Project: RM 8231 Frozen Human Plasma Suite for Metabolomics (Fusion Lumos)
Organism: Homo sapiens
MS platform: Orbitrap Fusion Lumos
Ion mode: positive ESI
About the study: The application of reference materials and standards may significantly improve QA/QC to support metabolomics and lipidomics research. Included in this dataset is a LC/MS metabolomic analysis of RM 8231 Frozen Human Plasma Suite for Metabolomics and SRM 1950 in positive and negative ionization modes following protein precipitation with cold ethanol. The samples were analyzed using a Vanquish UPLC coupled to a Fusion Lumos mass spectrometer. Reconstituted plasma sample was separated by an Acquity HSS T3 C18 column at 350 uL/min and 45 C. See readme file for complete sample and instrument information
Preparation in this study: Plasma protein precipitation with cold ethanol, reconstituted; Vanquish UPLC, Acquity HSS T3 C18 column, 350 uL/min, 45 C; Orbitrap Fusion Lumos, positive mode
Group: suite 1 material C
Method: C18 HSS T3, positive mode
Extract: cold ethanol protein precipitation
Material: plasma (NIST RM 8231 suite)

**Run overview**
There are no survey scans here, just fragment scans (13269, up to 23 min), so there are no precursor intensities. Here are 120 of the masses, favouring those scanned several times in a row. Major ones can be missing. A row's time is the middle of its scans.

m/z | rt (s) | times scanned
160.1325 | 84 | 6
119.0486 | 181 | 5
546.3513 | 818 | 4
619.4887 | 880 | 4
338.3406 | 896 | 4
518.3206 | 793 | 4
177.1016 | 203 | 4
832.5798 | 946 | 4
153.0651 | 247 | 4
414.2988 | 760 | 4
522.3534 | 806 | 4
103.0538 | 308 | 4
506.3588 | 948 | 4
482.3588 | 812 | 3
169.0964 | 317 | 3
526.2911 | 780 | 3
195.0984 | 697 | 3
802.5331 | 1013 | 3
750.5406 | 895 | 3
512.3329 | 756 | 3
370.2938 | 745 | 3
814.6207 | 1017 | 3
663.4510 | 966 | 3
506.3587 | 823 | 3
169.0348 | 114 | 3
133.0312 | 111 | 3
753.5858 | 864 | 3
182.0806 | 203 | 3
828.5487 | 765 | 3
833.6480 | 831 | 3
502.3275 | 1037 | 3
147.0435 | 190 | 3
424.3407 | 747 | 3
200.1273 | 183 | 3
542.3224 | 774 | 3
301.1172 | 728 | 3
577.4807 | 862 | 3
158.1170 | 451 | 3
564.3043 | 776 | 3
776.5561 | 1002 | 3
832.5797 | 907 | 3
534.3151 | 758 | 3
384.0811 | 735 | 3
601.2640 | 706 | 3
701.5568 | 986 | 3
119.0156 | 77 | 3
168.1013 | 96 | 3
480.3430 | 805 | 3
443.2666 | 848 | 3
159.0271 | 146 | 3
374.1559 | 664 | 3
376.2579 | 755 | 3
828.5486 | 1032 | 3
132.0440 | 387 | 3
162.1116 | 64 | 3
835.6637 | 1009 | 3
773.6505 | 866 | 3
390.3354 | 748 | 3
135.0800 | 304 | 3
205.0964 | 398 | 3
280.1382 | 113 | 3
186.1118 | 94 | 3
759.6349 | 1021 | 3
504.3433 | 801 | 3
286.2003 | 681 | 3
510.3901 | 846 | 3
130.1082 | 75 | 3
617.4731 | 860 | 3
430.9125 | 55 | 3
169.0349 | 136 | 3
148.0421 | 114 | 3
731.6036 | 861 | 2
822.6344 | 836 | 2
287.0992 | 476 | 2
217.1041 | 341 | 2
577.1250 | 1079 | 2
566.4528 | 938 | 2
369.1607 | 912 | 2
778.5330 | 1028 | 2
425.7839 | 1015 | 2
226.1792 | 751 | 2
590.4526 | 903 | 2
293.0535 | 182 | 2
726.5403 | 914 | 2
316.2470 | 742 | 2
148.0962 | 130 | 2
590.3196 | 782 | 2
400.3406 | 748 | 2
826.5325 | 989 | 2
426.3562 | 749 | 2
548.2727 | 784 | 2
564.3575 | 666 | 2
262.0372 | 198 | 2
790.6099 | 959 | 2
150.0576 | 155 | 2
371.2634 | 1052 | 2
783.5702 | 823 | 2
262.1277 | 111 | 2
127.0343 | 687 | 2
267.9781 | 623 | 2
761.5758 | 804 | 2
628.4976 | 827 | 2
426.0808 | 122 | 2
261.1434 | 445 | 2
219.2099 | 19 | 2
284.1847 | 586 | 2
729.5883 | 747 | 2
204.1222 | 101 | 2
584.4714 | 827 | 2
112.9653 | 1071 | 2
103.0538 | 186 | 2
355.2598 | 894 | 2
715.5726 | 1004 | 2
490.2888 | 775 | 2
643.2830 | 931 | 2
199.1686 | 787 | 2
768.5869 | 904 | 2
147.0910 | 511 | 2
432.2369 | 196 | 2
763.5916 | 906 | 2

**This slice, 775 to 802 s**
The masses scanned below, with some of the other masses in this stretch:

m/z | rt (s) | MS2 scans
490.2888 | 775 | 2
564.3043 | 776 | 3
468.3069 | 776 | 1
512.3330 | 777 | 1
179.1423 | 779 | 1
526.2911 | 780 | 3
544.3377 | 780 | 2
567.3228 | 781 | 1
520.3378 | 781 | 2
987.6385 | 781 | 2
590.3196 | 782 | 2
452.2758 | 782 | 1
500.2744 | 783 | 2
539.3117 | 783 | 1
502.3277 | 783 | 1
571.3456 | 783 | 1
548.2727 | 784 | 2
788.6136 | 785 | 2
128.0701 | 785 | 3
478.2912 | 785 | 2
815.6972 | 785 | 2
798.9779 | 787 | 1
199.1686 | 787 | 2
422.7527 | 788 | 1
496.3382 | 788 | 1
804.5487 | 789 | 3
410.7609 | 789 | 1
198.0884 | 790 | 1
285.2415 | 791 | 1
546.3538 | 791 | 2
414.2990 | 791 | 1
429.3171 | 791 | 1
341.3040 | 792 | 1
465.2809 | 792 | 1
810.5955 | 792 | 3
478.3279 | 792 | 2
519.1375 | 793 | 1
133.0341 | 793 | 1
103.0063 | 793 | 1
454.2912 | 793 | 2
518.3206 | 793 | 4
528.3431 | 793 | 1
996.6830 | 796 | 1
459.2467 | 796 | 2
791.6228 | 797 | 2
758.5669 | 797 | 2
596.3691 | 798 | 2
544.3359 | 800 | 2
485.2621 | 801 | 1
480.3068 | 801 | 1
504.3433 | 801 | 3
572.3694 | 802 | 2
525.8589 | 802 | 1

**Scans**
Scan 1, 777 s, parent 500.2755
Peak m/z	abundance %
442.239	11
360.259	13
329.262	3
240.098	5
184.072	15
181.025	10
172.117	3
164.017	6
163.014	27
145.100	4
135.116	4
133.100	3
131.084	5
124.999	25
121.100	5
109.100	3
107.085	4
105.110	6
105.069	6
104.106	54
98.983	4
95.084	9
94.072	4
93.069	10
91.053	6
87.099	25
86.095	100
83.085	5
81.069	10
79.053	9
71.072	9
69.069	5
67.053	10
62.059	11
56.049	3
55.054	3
Likely the lipid LPE 20:5 (C25H42NO7P, [M+H]+). This scan alone may not settle the call.
Fragment ions: 62.059: C2H8NO+ | 67.053: C5H7+ | 69.069: C5H9+ | 79.053: C6H7+ | 81.069: C6H9+ | 83.085: C6H11+ | 86.095: C5H12N+ | 91.053: C7H7+ | 93.069: C7H9+ | 95.084: C7H11+ | 98.983: H4O4P+ | 104.106: C5H14NO+ | 105.069: C8H9+ | 121.100: C9H13+ | 124.999: C2H6O4P+ | 131.084: C10H11+ | 163.014: C5H8O4P+ | 181.025: C5H10O5P+ | 184.072: C5H15NO4P+ | 240.098: C8H19NO5P+

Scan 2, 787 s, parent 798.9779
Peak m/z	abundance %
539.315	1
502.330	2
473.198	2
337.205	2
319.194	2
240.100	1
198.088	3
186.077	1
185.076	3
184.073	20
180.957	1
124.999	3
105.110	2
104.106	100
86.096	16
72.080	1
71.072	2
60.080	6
By mass alone: 104.106 C5H14NO+, 86.096 C5H12N+, 60.080 C3H10N+. Commonly read as 104.106 (choline), though other structures fit. Formula: undetermined. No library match.

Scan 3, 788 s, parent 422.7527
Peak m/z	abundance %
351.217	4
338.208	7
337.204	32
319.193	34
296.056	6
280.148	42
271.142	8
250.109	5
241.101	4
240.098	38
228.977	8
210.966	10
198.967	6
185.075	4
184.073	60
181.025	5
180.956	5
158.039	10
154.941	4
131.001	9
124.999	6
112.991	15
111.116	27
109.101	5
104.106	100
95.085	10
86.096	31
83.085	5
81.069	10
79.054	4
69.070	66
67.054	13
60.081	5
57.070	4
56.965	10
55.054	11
By mass alone: 111.116 C8H15+, 104.106 C5H14NO+, 95.085 C7H11+, 86.096 C5H12N+, 81.069 C6H9+, 69.070 C5H9+, 67.054 C5H7+, 55.054 C4H7+. Commonly read as 104.106 (choline), though other structures fit. Formula: undetermined. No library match.

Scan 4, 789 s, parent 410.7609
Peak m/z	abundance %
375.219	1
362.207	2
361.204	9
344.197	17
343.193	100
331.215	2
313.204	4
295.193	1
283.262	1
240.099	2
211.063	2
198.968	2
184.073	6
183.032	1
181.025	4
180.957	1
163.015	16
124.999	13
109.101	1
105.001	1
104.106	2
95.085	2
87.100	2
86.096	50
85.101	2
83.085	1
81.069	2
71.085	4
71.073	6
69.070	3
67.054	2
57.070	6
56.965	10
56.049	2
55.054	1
By mass alone: 86.096 C5H12N+, 57.070 C4H9+. Formula: undetermined. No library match.

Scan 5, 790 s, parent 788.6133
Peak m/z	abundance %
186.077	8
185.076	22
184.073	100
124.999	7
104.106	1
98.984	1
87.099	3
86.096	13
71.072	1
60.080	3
PC 36:1, C44H86NO8P, [M+H]+; phosphatidylcholine by its class-specific fragments.
Fragment ions: 86.096: C5H12N+ | 124.999: C2H6O4P+ | 184.073: C5H15NO4P+

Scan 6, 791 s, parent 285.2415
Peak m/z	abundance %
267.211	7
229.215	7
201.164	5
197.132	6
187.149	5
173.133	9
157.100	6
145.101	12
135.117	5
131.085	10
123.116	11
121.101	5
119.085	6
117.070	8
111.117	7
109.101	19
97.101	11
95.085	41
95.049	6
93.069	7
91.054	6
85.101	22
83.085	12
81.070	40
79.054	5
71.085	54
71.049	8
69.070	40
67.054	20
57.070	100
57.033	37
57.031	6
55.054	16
Ion formula C17H33O3+; adduct and structure open.
Fragment ions: 55.054: C4H7+ | 57.033: C3H5O+ | 57.070: C4H9+ | 67.054: C5H7+ | 69.070: C5H9+ | 71.049: C4H7O+ | 71.085: C5H11+ | 79.054: C6H7+ | 81.070: C6H9+ | 83.085: C6H11+ | 85.101: C6H13+ | 91.054: C7H7+ | 93.069: C7H9+ | 95.049: C6H7O+ | 95.085: C7H11+ | 97.101: C7H13+ | 109.101: C8H13+ | 111.117: C8H15+ | 117.070: C9H9+ | 119.085: C9H11+ | 121.101: C9H13+ | 123.116: C9H15+ | 131.085: C10H11+ | 145.101: C11H13+ | 229.215: C14H29O2+ (C3H4O lost)

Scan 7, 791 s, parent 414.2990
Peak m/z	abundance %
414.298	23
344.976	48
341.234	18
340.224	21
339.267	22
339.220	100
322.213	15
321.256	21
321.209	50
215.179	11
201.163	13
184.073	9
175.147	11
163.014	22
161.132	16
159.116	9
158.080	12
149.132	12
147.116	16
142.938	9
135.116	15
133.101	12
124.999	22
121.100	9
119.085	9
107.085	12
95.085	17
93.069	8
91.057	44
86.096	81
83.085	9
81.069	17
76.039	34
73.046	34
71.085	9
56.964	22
Ion formula probably C26H40NO3+. The call may need more than this one scan.

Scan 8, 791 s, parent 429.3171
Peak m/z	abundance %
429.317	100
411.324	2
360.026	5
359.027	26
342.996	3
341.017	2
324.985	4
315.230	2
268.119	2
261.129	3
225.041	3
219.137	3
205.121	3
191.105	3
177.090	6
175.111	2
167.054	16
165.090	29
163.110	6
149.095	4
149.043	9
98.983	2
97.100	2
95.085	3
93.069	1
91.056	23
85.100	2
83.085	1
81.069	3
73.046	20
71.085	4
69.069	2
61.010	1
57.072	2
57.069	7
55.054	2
Likely siloxane background ion.

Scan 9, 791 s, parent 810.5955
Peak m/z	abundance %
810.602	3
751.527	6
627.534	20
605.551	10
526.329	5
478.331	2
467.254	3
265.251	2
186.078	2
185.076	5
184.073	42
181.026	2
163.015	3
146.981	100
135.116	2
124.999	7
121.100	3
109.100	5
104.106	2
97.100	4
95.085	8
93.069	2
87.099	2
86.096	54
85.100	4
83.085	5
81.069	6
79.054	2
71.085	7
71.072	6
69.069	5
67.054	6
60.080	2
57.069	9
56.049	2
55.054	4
Ion formula probably C46H85NO8P+. This scan alone may not settle the call.
Fragment ions: 57.069: C4H9+ | 67.054: C5H7+ | 69.069: C5H9+ | 71.085: C5H11+ | 81.069: C6H9+ | 83.085: C6H11+ | 86.096: C5H12N+ | 95.085: C7H11+ | 109.100: C8H13+ | 124.999: C2H6O4P+ | 184.073: C5H15NO4P+ | 627.534: C44H69NO+• | 810.602: C46H85NO8P+ precursor

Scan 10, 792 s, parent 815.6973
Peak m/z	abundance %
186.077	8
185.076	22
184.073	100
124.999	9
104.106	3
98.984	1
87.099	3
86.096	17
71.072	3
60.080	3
sphingomyelin; SM 42:1;O2; C47H95N2O6P; [M+H]+. Only the total of carbons and double bonds is known.
Fragment ions: 86.096: C5H12N+ | 124.999: C2H6O4P+ | 184.073: C5H15NO4P+

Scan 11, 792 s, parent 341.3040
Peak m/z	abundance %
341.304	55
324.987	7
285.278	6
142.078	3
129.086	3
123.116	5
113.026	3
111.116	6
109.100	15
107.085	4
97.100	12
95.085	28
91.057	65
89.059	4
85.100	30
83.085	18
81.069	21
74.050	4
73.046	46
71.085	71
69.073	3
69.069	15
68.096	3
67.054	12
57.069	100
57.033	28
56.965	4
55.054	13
Likely the lipid MG 18:0 (C21H42O4, [M+H-H2O]+).
Fragment ions: 55.054: C4H7+ | 57.033: C3H5O+ | 57.069: C4H9+ | 67.054: C5H7+ | 69.069: C5H9+ | 71.085: C5H11+ | 81.069: C6H9+ | 83.085: C6H11+ | 85.100: C6H13+ | 95.085: C7H11+ | 97.100: C7H13+ | 107.085: C8H11+ | 109.100: C8H13+ | 111.116: C8H15+ | 123.116: C9H15+ | 341.304: C21H41O3+ precursor

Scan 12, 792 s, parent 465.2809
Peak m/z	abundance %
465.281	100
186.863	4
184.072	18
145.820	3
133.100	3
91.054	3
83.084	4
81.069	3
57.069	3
By mass alone: 81.069 C6H9+, 57.069 C4H9+. Formula: undetermined. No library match.

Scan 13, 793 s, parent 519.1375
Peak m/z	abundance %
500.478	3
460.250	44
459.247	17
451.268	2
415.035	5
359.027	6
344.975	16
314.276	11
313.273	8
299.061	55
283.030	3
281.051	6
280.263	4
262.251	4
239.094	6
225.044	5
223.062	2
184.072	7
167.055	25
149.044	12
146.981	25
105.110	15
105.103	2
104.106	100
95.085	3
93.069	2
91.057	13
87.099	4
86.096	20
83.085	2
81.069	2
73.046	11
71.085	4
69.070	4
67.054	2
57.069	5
Likely metal adduct ion. This scan alone may not settle the call.

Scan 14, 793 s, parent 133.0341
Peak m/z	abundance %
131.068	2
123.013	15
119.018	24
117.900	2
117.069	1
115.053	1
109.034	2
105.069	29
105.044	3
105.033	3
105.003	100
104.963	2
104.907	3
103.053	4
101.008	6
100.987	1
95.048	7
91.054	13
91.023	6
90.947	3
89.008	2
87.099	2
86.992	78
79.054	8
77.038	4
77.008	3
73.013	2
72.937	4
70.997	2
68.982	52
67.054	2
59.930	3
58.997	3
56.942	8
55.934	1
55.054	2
Reads as magnesium adduct ion (MgC3H9O4+).

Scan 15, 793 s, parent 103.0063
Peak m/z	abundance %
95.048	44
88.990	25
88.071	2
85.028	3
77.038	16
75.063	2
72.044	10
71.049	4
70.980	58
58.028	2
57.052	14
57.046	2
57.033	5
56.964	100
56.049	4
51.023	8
Reads as calcium adduct ion (CaC2H7O2+).

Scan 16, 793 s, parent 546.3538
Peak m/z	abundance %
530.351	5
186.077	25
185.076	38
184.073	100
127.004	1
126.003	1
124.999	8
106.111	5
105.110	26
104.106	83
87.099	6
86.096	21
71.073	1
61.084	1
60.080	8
LPC 20:3, C28H52NO7P, [M+H]+; lysophosphatidylcholine by its class-specific fragments. The chain is known only by its carbons and double bonds.
Fragment ions: 60.080: C3H10N+ | 86.096: C5H12N+ | 104.106: C5H14NO+ | 124.999: C2H6O4P+ | 184.073: C5H15NO4P+

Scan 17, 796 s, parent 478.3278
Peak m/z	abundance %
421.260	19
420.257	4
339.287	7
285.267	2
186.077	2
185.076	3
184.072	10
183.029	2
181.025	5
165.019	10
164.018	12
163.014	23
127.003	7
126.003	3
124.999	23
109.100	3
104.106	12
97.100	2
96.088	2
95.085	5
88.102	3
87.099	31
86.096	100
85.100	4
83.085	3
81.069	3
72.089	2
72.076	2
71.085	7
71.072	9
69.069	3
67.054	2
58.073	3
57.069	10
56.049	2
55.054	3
A weak lead: LPC 16:0, C24H50NO7P, [M+H-H2O]+.
Fragment ions: 57.069: C4H9+ | 71.085: C5H11+ | 85.100: C6H13+ | 86.096: C5H12N+ | 95.085: C7H11+ | 104.106: C5H14NO+ | 124.999: C2H6O4P+ | 163.014: C5H8O4P+ | 181.025: C5H10O5P+ | 184.072: C5H15NO4P+ | 339.287: C21H39O3+

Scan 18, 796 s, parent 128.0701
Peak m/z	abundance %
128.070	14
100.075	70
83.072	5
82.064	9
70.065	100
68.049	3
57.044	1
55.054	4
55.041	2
Ion formula C6H10NO2+; adduct and structure open.
Ranked candidates for C6H9NO2 [M+H]+: 5,6,7,7a-tetrahydro-3H-pyrrolo[1,2-c][1,3]oxazol-1-one, O=C1OCN2CCCC12 21% | none of these 79%
Fragment ions: 70.065: C4H8N+ (C2H2O2 lost) | 82.064: C5H8N+ (CH2O2 lost) | 100.075: C5H10NO+ (CO lost) | 128.070: C6H10NO2+ precursor

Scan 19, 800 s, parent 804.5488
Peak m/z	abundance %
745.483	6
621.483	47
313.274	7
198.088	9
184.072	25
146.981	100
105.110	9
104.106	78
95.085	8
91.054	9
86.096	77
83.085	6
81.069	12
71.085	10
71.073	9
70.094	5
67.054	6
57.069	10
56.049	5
C44H80NNaO8P+; most likely C44H80NO8P as [M+Na]+. No structure assigned. Class: Glycerophospholipids.
Fragment ions: 56.049: C3H6N+ | 57.069: C4H9+ | 67.054: C5H7+ | 71.085: C5H11+ | 81.069: C6H9+ | 83.085: C6H11+ | 86.096: C5H12N+ | 91.054: C7H7+ | 95.085: C7H11+ | 104.106: C5H14NO+ | 146.981: C2H5NaO4P+ | 621.483: C41H65O4+

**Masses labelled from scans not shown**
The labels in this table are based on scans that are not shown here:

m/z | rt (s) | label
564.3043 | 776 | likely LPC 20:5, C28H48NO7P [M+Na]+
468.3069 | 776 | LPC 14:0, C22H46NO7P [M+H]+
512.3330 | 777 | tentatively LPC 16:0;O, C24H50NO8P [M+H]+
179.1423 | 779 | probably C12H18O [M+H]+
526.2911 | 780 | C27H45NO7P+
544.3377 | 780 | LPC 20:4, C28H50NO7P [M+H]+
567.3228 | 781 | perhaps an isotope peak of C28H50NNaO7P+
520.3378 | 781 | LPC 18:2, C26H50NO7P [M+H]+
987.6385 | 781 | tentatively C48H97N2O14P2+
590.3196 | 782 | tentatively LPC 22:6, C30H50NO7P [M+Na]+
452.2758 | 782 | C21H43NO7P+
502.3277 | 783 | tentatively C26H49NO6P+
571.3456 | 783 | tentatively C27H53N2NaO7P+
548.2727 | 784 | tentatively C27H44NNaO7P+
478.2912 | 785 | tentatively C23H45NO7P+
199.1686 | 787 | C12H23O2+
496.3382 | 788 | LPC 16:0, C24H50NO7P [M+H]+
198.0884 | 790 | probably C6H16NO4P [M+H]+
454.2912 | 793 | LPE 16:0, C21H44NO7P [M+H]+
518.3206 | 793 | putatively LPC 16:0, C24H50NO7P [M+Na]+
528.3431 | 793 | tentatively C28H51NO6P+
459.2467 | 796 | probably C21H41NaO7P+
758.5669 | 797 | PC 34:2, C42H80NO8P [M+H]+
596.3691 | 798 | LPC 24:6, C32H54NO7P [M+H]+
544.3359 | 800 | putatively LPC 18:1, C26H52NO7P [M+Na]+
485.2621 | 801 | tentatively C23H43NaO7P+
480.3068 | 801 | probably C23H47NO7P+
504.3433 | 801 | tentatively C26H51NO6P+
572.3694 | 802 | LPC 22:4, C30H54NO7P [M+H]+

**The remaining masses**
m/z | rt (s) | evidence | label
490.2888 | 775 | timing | probably [M+Na]+ of the molecule that gives 468.3069 (LPC 14:0)
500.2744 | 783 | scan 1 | likely LPE 20:5, C25H42NO7P [M+H]+
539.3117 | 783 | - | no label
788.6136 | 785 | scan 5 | PC 36:1, C44H86NO8P [M+H]+
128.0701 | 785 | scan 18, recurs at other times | C6H10NO2+ (perhaps background, or a peak's tail)
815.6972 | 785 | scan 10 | SM 42:1;O2, C47H95N2O6P [M+H]+
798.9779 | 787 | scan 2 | no label
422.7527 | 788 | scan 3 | no label
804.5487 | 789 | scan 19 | probably C44H80NO8P [M+Na]+
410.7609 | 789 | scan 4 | no label
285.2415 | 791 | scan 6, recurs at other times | C17H33O3+ (perhaps background, or a peak's tail)
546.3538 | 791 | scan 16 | LPC 20:3, C28H52NO7P [M+H]+
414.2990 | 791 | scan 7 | tentatively C26H40NO3+
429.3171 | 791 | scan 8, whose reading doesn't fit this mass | no label
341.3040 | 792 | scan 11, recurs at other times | likely MG 18:0, C21H42O4 [M+H-H2O]+ (perhaps background, or a peak's tail)
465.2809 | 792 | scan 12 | no label
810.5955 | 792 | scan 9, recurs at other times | tentatively C46H85NO8P+ (perhaps background, or a peak's tail)
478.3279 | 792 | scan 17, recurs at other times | tentatively LPC 16:0, C24H50NO7P [M+H-H2O]+ (perhaps background, or a peak's tail)
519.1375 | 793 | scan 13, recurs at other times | probably a metal adduct ion (perhaps background, or a peak's tail)
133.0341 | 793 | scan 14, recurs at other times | probably a magnesium adduct ion (perhaps background, or a peak's tail)
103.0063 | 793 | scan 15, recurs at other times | probably a calcium adduct ion (perhaps background, or a peak's tail)
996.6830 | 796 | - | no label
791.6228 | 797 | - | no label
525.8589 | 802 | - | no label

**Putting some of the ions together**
- At 776 s, 2 masses probably come from one molecule, LPC 14:0 (C22H46NO7P): 468.3069 [M+H]+ and 490.2888 [M+Na]+.